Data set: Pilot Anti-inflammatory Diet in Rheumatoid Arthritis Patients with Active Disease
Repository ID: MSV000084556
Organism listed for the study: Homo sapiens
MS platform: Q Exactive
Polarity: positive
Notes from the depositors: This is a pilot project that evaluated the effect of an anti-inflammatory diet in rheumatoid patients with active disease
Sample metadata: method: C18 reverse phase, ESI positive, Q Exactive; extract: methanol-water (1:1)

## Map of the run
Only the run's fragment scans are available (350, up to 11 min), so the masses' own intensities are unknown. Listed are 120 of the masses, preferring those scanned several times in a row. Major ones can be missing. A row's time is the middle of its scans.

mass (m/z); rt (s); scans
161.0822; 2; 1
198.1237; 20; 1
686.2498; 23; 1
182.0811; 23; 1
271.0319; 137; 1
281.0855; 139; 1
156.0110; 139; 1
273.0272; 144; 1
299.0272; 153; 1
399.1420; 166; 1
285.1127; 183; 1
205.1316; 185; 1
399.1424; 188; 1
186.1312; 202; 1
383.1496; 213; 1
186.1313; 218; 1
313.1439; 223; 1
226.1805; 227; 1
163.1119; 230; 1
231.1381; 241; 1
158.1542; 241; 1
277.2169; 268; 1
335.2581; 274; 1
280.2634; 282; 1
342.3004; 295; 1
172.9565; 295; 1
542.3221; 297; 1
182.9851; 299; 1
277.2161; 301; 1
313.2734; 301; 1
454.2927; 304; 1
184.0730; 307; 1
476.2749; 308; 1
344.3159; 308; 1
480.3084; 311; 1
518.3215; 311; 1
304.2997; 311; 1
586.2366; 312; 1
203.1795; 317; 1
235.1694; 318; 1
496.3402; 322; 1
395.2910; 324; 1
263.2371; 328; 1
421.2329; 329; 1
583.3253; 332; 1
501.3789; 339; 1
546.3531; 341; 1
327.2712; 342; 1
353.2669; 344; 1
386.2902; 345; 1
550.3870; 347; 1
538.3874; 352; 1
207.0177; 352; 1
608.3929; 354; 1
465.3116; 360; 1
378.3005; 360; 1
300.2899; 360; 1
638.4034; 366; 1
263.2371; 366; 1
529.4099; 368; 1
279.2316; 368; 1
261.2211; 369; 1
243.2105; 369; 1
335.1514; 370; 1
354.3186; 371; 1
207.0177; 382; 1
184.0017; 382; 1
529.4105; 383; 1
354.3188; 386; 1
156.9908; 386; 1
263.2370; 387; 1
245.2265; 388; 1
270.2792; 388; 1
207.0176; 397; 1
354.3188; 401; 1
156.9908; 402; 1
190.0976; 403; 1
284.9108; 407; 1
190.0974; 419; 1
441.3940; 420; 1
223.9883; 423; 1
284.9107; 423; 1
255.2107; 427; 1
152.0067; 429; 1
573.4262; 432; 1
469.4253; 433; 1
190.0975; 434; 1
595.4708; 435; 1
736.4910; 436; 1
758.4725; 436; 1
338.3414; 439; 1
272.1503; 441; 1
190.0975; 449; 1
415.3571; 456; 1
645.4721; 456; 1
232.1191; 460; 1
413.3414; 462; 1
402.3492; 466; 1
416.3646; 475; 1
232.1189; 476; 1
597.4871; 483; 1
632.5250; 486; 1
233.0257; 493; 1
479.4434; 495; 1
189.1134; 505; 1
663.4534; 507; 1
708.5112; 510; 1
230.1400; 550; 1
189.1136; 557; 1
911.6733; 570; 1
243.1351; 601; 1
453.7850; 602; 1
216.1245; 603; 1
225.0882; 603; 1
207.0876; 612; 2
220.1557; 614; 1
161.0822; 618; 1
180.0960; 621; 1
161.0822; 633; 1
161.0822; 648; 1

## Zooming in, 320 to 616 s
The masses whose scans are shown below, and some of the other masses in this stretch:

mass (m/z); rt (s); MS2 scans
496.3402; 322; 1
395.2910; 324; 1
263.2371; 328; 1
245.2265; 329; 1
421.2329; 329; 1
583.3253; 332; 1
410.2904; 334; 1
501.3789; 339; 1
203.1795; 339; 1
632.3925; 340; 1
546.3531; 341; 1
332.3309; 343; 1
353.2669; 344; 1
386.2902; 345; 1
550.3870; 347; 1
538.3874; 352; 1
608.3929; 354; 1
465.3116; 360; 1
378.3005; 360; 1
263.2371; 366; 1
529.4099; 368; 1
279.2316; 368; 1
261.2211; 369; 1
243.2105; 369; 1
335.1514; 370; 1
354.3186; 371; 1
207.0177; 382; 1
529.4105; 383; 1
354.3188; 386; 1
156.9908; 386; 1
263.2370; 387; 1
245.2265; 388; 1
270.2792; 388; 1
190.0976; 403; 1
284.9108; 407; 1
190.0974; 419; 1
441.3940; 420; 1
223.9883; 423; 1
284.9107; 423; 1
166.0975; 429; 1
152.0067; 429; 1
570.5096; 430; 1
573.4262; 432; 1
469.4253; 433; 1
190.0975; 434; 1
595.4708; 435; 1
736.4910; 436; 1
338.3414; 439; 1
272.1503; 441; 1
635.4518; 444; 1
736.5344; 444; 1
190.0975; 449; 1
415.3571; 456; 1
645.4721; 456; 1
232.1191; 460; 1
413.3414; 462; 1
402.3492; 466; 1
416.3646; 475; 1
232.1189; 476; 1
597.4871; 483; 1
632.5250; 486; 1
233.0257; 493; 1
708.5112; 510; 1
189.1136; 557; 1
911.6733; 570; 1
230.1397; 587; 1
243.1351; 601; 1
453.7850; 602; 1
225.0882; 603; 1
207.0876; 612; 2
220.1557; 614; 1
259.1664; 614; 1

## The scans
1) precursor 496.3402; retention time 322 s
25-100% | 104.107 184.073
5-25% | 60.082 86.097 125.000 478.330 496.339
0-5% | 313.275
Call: Fragments are those of a lysophosphatidylcholine. Mass fits LPC 16:0, C24H50NO7P, as [M+H]+. The spectrum gives chain length, not branching or attachment site.
Peaks:
496.339 = precursor
478.330 = C24H49NO6P+ (loss of H2O)
184.073 = C5H15NO4P+
125.000 = C2H6O4P+
104.107 = C5H14NO+
86.097 = C5H12N+
60.082 = C3H10N+

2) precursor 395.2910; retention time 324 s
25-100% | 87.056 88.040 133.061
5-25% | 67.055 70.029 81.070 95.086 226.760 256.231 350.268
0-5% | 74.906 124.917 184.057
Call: Tentatively the lipid FA 18:2 amide of asparagine (C22H38N2O4, [M+H]+).
Peaks:
133.061 = C4H9N2O3+
95.086 = C7H11+
88.040 = C3H6NO2+
87.056 = C3H7N2O+
81.070 = C6H9+
70.029 = C3H4NO+
67.055 = C5H7+

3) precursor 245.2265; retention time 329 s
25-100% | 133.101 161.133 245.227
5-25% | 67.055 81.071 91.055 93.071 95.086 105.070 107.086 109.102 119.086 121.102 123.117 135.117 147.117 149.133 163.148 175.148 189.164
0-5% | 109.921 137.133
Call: Ion formula C18H29+; adduct and structure open.
Peaks:
245.227 = precursor
189.164 = C14H21+ (loss of C4H8)
175.148 = C13H19+ (loss of C5H10)
163.148 = C12H19+ (loss of C6H10)
161.133 = C12H17+ (loss of C6H12)
149.133 = C11H17+ (loss of C7H12)
147.117 = C11H15+ (loss of C7H14)
137.133 = C10H17+ (loss of C8H12)
135.117 = C10H15+ (loss of C8H14)
133.101 = C10H13+ (loss of C8H16)
123.117 = C9H15+ (loss of C9H14)
121.102 = C9H13+ (loss of C9H16)
119.086 = C9H11+ (loss of C9H18)
109.102 = C8H13+ (loss of C10H16)
107.086 = C8H11+ (loss of C10H18)
105.070 = C8H9+ (loss of C10H20)
95.086 = C7H11+ (loss of C11H18)
93.071 = C7H9+ (loss of C11H20)
91.055 = C7H7+ (loss of C11H22)
81.071 = C6H9+ (loss of C12H20)
67.055 = C5H7+ (loss of C13H22)

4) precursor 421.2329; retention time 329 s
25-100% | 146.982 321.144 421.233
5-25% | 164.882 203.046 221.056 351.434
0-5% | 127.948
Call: Likely formula C18H39O7P ([M+Na]+, ion C18H39NaO7P+). Likely class: Organic phosphoric acids and derivatives.
Ranked candidates for C18H39O7P [M+Na]+:
Tri(butoxyethyl)phosphate, CCCCOCCOP(=O)(OCCOCCCC)OCCOCCCC 17%
none of these 83%
Peaks:
421.233 = precursor
321.144 = C12H27NaO6P+ (loss of C6H12O)
221.056 = C6H15NaO5P+
146.982 = C2H5NaO4P+

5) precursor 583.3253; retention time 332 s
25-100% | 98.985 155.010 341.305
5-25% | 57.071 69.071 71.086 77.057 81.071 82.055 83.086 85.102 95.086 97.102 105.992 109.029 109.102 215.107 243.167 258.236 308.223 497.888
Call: Likely the lipid LPI 18:0 (C27H53O12P, [M+H-H2O]+).
Peaks:
341.305 = C21H41O3+
215.107 = C14H15O2+
155.010 = C3H8O5P+
109.102 = C8H13+
109.029 = C6H5O2+
98.985 = H4O4P+
97.102 = C7H13+
95.086 = C7H11+
85.102 = C6H13+
83.086 = C6H11+
81.071 = C6H9+
71.086 = C5H11+
69.071 = C5H9+
57.071 = C4H9+

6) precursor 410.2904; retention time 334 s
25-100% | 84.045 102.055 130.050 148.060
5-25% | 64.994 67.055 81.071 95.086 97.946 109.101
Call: Likely formula C23H39NO5 ([M+H]+, ion C23H40NO5+). Likely class: Carboxylic acids and derivatives.
Peaks:
148.060 = C5H10NO4+
130.050 = C5H8NO3+
109.101 = C8H13+
102.055 = C4H8NO2+
95.086 = C7H11+
84.045 = C4H6NO+
81.071 = C6H9+
67.055 = C5H7+

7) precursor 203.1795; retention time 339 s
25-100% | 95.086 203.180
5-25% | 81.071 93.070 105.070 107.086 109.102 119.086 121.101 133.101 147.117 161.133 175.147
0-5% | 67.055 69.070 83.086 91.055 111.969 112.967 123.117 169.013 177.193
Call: Ion formula C15H23+; adduct and structure open.
Peaks:
203.180 = precursor
161.133 = C12H17+ (loss of C3H6)
147.117 = C11H15+ (loss of C4H8)
133.101 = C10H13+ (loss of C5H10)
123.117 = C9H15+ (loss of C6H8)
121.101 = C9H13+ (loss of C6H10)
119.086 = C9H11+ (loss of C6H12)
109.102 = C8H13+ (loss of C7H10)
107.086 = C8H11+ (loss of C7H12)
105.070 = C8H9+ (loss of C7H14)
95.086 = C7H11+ (loss of C8H12)
93.070 = C7H9+ (loss of C8H14)
91.055 = C7H7+ (loss of C8H16)
83.086 = C6H11+ (loss of C9H12)
81.071 = C6H9+ (loss of C9H14)
69.070 = C5H9+ (loss of C10H14)
67.055 = C5H7+ (loss of C10H16)

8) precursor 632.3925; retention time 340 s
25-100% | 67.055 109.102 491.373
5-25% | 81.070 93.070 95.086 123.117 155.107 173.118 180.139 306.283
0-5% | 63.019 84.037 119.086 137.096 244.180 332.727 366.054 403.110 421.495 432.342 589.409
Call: Ion formula C32H59NO9P+; adduct and structure open. Likely class: Glycerophospholipids.
Peaks:
180.139 = C11H18NO+
173.118 = C9H17O3+
155.107 = C9H15O2+
137.096 = C9H13O+
123.117 = C9H15+
119.086 = C9H11+
109.102 = C8H13+
95.086 = C7H11+
93.070 = C7H9+
81.070 = C6H9+
67.055 = C5H7+

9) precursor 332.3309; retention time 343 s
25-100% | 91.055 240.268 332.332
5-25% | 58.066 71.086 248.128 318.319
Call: [M]+ of C23H42N: Benzyl-dimethyl-tetradecylammonium, CCCCCCCCCCCCCC[N+](C)(C)Cc1ccccc1, or an isomer much like it. Likely class: Benzene and substituted derivatives.
Peaks:
332.332 = precursor
91.055 = C7H7+
71.086 = C5H11+
58.066 = C3H8N+

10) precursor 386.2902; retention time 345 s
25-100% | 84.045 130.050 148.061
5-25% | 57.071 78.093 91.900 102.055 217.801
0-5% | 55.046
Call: [M+H]+ of C21H39NO5; probably N-Palmitoyl glutamic acid, CCCCCCCCCCCCCCCC(=O)NC(CCC(=O)O)C(=O)O or a near isomer. Likely class: Carboxylic acids and derivatives.
Peaks:
148.061 = C5H10NO4+
130.050 = C5H8NO3+
102.055 = C4H8NO2+
84.045 = C4H6NO+
57.071 = C4H9+

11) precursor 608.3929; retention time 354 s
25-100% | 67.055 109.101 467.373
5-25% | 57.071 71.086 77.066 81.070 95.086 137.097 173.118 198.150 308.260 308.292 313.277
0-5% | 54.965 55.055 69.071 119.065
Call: Ion formula C30H59NO9P+; adduct and structure open. Likely class: Glycerophospholipids.
Peaks:
308.260 = C19H34NO2+
198.150 = C11H20NO2+
173.118 = C9H17O3+
137.097 = C9H13O+
109.101 = C8H13+
95.086 = C7H11+
81.070 = C6H9+
71.086 = C5H11+
69.071 = C5H9+
67.055 = C5H7+
57.071 = C4H9+
55.055 = C4H7+

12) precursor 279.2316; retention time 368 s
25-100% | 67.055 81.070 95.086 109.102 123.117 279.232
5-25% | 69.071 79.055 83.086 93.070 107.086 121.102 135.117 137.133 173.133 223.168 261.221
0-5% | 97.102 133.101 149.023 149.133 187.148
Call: Ion formula C18H31O2+; adduct and structure open. Likely class: Fatty Acyls.
Peaks:
279.232 = precursor
149.133 = C11H17+ (loss of C7H14O2)
137.133 = C10H17+ (loss of C8H14O2)
135.117 = C10H15+ (loss of C8H16O2)
133.101 = C10H13+ (loss of C8H18O2)
123.117 = C9H15+ (loss of C9H16O2)
121.102 = C9H13+ (loss of C9H18O2)
109.102 = C8H13+ (loss of C10H18O2)
107.086 = C8H11+ (loss of C10H20O2)
97.102 = C7H13+ (loss of C11H18O2)
95.086 = C7H11+ (loss of C11H20O2)
93.070 = C7H9+ (loss of C11H22O2)
83.086 = C6H11+ (loss of C12H20O2)
81.070 = C6H9+ (loss of C12H22O2)
79.055 = C6H7+
69.071 = C5H9+
67.055 = C5H7+

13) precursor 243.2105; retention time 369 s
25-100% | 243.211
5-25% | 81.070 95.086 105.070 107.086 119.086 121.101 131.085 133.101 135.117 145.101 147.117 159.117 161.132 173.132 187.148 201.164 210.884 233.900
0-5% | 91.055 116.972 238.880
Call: Ion formula C18H27+; adduct and structure open.
Ranked candidates for C18H28O [M+H-H2O]+:
CCC=CCC=CCC=CC=CC(O)CC=CCC (in silico) 4%
CCC=CCC=CC=CC(O)CC=CCC=CCC (in silico) 3%
CCC=CCC=CCC=CCC=CC=CC(O)CC (in silico) 3%
none of these 90%
Peaks:
243.211 = precursor
201.164 = C15H21+ (loss of C3H6)
187.148 = C14H19+ (loss of C4H8)
173.132 = C13H17+ (loss of C5H10)
161.132 = C12H17+ (loss of C6H10)
159.117 = C12H15+ (loss of C6H12)
147.117 = C11H15+ (loss of C7H12)
145.101 = C11H13+ (loss of C7H14)
135.117 = C10H15+ (loss of C8H12)
133.101 = C10H13+ (loss of C8H14)
131.085 = C10H11+ (loss of C8H16)
121.101 = C9H13+ (loss of C9H14)
119.086 = C9H11+ (loss of C9H16)
107.086 = C8H11+ (loss of C10H16)
105.070 = C8H9+ (loss of C10H18)
95.086 = C7H11+ (loss of C11H16)
91.055 = C7H7+ (loss of C11H20)
81.070 = C6H9+ (loss of C12H18)

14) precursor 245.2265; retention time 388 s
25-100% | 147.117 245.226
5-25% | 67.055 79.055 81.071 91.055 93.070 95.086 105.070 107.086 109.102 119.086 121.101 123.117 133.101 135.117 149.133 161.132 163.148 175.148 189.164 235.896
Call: Ion formula C18H29+; adduct and structure open.
Peaks:
245.226 = precursor
189.164 = C14H21+ (loss of C4H8)
175.148 = C13H19+ (loss of C5H10)
163.148 = C12H19+ (loss of C6H10)
161.132 = C12H17+ (loss of C6H12)
149.133 = C11H17+ (loss of C7H12)
147.117 = C11H15+ (loss of C7H14)
135.117 = C10H15+ (loss of C8H14)
133.101 = C10H13+ (loss of C8H16)
123.117 = C9H15+ (loss of C9H14)
121.101 = C9H13+ (loss of C9H16)
119.086 = C9H11+ (loss of C9H18)
109.102 = C8H13+ (loss of C10H16)
107.086 = C8H11+ (loss of C10H18)
105.070 = C8H9+ (loss of C10H20)
95.086 = C7H11+ (loss of C11H18)
93.070 = C7H9+ (loss of C11H20)
91.055 = C7H7+ (loss of C11H22)
81.071 = C6H9+ (loss of C12H20)
79.055 = C6H7+ (loss of C12H22)
67.055 = C5H7+ (loss of C13H22)

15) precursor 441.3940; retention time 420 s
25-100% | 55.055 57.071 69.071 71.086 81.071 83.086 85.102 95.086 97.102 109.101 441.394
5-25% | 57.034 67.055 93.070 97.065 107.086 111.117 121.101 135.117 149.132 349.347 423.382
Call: Tentatively the lipid MG 24:1 (C27H52O4, [M+H]+).
Peaks:
441.394 = precursor
349.347 = C24H45O+ (loss of C3H8O3)
149.132 = C11H17+
135.117 = C10H15+
121.101 = C9H13+
111.117 = C8H15+
109.101 = C8H13+
107.086 = C8H11+
97.102 = C7H13+
97.065 = C6H9O+
95.086 = C7H11+
93.070 = C7H9+
85.102 = C6H13+
83.086 = C6H11+
81.071 = C6H9+
71.086 = C5H11+
69.071 = C5H9+
67.055 = C5H7+
57.071 = C4H9+
57.034 = C3H5O+
55.055 = C4H7+

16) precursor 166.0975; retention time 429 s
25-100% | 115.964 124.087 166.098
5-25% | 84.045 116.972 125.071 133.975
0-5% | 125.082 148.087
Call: Likely formula C8H11N3O ([M+H]+, ion C8H12N3O+).
Peaks:
166.098 = precursor
125.071 = C6H9N2O+ (loss of C2H3N)
124.087 = C6H10N3+ (loss of C2H2O)
84.045 = C4H6NO+ (loss of C4H6N2)

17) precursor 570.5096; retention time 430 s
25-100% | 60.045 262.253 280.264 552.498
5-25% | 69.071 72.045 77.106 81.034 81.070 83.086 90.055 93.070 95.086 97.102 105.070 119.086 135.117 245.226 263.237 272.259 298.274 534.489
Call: Likely formula C34H67NO5 ([M+H]+, ion C34H68NO5+).
Peaks:
552.498 = C34H66NO4+ (loss of H2O)
534.489 = C34H64NO3+ (loss of 2 H2O)
280.264 = C18H34NO+
272.259 = C16H34NO2+
263.237 = C18H31O+
262.253 = C18H32N+
135.117 = C10H15+
119.086 = C9H11+
105.070 = C8H9+
97.102 = C7H13+
95.086 = C7H11+
93.070 = C7H9+
90.055 = C3H8NO2+
83.086 = C6H11+
81.070 = C6H9+
81.034 = C5H5O+
72.045 = C3H6NO+
69.071 = C5H9+
60.045 = C2H6NO+

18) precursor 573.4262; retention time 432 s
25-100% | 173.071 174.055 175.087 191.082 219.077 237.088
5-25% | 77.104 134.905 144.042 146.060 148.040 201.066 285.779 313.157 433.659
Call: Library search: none. Candidate ion formulas, none certain: C34H57N2O5+, score 0.69. If C34H57N2O5+: peaks explained: 313.157 C18H21N2O3+, 237.088 C11H13N2O4+, 219.077 C11H11N2O3+, 201.066 C11H9N2O2+, 191.082 C10H11N2O2+, 175.087 C10H11N2O+, 174.055 C10H8NO2+, 173.071 C10H9N2O+, 148.040 C8H6NO2+, 146.060 C9H8NO+.

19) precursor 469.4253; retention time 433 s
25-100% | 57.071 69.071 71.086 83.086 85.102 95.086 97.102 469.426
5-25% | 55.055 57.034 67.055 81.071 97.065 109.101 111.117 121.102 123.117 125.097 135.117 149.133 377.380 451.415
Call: Likely the lipid MG 26:1 (C29H56O4, [M+H]+).
Peaks:
469.426 = precursor
451.415 = C29H55O3+ (loss of H2O)
377.380 = C26H49O+ (loss of C3H8O3)
149.133 = C11H17+
135.117 = C10H15+
125.097 = C8H13O+
123.117 = C9H15+
121.102 = C9H13+
111.117 = C8H15+
109.101 = C8H13+
97.102 = C7H13+
97.065 = C6H9O+
95.086 = C7H11+
85.102 = C6H13+
83.086 = C6H11+
81.071 = C6H9+
71.086 = C5H11+
69.071 = C5H9+
67.055 = C5H7+
57.071 = C4H9+
57.034 = C3H5O+
55.055 = C4H7+

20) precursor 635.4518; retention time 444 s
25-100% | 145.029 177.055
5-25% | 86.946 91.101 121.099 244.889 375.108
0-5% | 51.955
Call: Ion formula probably C37H63O8+.
Ranked candidates for C37H62O8 [M+H]+:
COc1cc(C=CC(=O)OCCCCCCCCCCCCCCCCCCCCCCCC(=O)OCC(O)CO)ccc1O 22%
none of these 78%
Peaks:
177.055 = C10H9O3+
145.029 = C9H5O2+

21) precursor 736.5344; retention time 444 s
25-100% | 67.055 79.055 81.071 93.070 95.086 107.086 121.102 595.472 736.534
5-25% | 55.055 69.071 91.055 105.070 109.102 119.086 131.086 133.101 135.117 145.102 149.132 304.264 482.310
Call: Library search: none. Candidate ion formulas, none certain: C42H74NO9+, score 0.48. Low-mass fragments fit 149.132 C11H17+, 145.102 C11H13+, 135.117 C10H15+, 133.101 C10H13+, 131.086 C10H11+, 121.102 C9H13+, 119.086 C9H11+, 109.102 C8H13+, 107.086 C8H11+, 105.070 C8H9+, 95.086 C7H11+, 93.070 C7H9+, 91.055 C7H7+, 81.071 C6H9+, 79.055 C6H7+, 69.071 C5H9+, 67.055 C5H7+, 55.055 C4H7+.

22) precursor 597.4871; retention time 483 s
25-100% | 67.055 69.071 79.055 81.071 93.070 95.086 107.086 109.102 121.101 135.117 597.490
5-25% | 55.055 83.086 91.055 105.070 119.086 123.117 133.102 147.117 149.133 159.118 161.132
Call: Ion formula probably C39H65O4+.
Peaks:
597.490 = precursor
159.118 = C12H15+
149.133 = C11H17+
147.117 = C11H15+
135.117 = C10H15+
133.102 = C10H13+
123.117 = C9H15+
121.101 = C9H13+
119.086 = C9H11+
109.102 = C8H13+
107.086 = C8H11+
105.070 = C8H9+
95.086 = C7H11+
93.070 = C7H9+
91.055 = C7H7+
83.086 = C6H11+
81.071 = C6H9+
79.055 = C6H7+
69.071 = C5H9+
67.055 = C5H7+
55.055 = C4H7+

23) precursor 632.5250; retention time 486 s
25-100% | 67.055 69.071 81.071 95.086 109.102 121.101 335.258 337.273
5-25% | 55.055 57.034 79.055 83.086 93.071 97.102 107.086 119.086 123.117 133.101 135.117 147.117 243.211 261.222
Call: Lipid: DG 18:2_18:3 (C39H66O5, [M+NH4]+). Chain lengths come from the fragments; sn-positions and double-bond positions are open.
Peaks:
337.273 = C21H37O3+
335.258 = C21H35O3+
261.222 = C18H29O+
243.211 = C18H27+
147.117 = C11H15+
135.117 = C10H15+
133.101 = C10H13+
123.117 = C9H15+
121.101 = C9H13+
119.086 = C9H11+
109.102 = C8H13+
107.086 = C8H11+
97.102 = C7H13+
95.086 = C7H11+
93.071 = C7H9+
83.086 = C6H11+
81.071 = C6H9+
79.055 = C6H7+
69.071 = C5H9+
67.055 = C5H7+
57.034 = C3H5O+
55.055 = C4H7+

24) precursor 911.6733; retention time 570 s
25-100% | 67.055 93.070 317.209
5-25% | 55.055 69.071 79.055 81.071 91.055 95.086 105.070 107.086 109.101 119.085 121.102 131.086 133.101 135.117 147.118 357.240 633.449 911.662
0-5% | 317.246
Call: Ion formula probably C57H92NaO7+.
Peaks:
633.449 = C39H62NaO5+
357.240 = C21H34NaO3+
317.246 = C19H34NaO2+
317.209 = C18H30NaO3+
147.118 = C11H15+
135.117 = C10H15+
133.101 = C10H13+
131.086 = C10H11+
121.102 = C9H13+
119.085 = C9H11+
109.101 = C8H13+
107.086 = C8H11+
105.070 = C8H9+
95.086 = C7H11+
93.070 = C7H9+
91.055 = C7H7+
81.071 = C6H9+
79.055 = C6H7+
69.071 = C5H9+
67.055 = C5H7+
55.055 = C4H7+

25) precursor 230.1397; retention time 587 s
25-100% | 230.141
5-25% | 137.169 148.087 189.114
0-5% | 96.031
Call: Ion formula probably C12H16N5+.
Peaks:
230.141 = precursor
189.114 = C10H13N4+ (loss of C2H3N)
148.087 = C8H10N3+ (loss of C4H6N2)

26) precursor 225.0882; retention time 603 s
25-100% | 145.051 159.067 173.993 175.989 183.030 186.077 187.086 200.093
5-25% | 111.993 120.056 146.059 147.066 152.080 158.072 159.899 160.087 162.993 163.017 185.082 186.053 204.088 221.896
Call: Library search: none. No formula scored well. Low-mass fragments fit 158.072 C9H8N3+, 147.066 C6H11O4+, 120.056 C6H6N3+.

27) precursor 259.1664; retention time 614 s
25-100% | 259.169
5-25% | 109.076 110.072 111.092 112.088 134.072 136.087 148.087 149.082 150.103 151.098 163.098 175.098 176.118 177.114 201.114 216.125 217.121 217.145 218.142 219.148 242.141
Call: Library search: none. Candidate ion formulas, none certain: C13H19N6+, score 0.23. Neutral losses: NH3 to 242.141, C3H6 to 217.121. Low-mass fragments fit 150.103 C8H12N3+, 148.087 C8H10N3+, 136.087 C7H10N3+, 134.072 C7H8N3+, 112.088 C5H10N3+, 111.092 C6H11N2+, 110.072 C5H8N3+, 109.076 C6H9N2+.

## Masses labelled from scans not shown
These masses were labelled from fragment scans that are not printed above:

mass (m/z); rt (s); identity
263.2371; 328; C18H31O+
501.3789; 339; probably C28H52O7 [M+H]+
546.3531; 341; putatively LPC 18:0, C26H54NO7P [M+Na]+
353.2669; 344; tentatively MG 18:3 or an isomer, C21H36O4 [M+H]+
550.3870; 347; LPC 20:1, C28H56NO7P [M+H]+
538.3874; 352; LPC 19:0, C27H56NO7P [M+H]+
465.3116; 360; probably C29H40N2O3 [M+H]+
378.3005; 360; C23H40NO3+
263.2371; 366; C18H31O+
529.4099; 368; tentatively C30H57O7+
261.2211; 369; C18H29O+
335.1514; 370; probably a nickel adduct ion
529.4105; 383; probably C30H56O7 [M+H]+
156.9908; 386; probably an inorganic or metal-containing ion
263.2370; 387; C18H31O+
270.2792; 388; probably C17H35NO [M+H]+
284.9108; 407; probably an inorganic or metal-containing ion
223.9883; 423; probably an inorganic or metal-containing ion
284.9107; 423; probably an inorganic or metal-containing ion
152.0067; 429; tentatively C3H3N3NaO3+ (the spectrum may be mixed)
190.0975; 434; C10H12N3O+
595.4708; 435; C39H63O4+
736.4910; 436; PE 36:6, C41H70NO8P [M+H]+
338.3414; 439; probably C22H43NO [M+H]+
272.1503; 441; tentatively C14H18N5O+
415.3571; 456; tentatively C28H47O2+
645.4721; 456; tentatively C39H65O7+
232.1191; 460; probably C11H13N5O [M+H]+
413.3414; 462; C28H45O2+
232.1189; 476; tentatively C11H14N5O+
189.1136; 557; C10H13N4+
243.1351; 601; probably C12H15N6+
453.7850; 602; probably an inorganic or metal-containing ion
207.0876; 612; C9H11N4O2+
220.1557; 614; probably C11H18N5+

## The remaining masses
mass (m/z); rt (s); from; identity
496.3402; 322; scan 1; LPC 16:0, C24H50NO7P [M+H]+
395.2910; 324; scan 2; tentatively FA 18:2 amide of asparagine, C22H38N2O4 [M+H]+
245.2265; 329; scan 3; C18H29+
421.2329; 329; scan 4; probably C18H39O7P [M+Na]+
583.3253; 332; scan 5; likely LPI 18:0, C27H53O12P [M+H-H2O]+
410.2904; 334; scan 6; probably C23H39NO5 [M+H]+
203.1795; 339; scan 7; C15H23+
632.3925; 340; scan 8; C32H59NO9P+
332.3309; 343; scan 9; Benzyl-dimethyl-tetradecylammonium or an isomer, C23H42N [M]+, usually a lab contaminant
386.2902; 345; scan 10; likely N-Palmitoyl glutamic acid or an isomer, C21H39NO5 [M+H]+
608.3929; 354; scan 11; C30H59NO9P+
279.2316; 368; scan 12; C18H31O2+
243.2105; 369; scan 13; C18H27+
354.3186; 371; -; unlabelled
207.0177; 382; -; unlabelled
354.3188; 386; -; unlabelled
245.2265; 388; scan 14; C18H29+
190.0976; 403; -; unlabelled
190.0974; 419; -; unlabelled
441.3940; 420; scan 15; tentatively MG 24:1, C27H52O4 [M+H]+
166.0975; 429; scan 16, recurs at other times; probably C8H11N3O [M+H]+ (perhaps background, or a peak's tail)
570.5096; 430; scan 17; probably C34H67NO5 [M+H]+
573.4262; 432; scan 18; unlabelled
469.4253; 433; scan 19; likely MG 26:1, C29H56O4 [M+H]+
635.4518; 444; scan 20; tentatively C37H63O8+
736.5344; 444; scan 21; unlabelled
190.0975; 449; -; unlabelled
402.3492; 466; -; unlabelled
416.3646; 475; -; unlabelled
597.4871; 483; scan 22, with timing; probably [M+H-H2O]+ of the molecule that gives 632.5250 (DG 18:2_18:3)
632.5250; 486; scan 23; DG 18:2_18:3, C39H66O5 [M+NH4]+
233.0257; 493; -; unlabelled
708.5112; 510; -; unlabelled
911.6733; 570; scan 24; tentatively C57H92NaO7+
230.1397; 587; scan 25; tentatively C12H16N5+
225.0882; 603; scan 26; unlabelled
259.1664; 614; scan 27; unlabelled

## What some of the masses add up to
- At 486 s, 2 masses probably come from one molecule, DG 18:2_18:3 (C39H66O5): 632.5250 [M+NH4]+ and 597.4871 [M+H-H2O]+.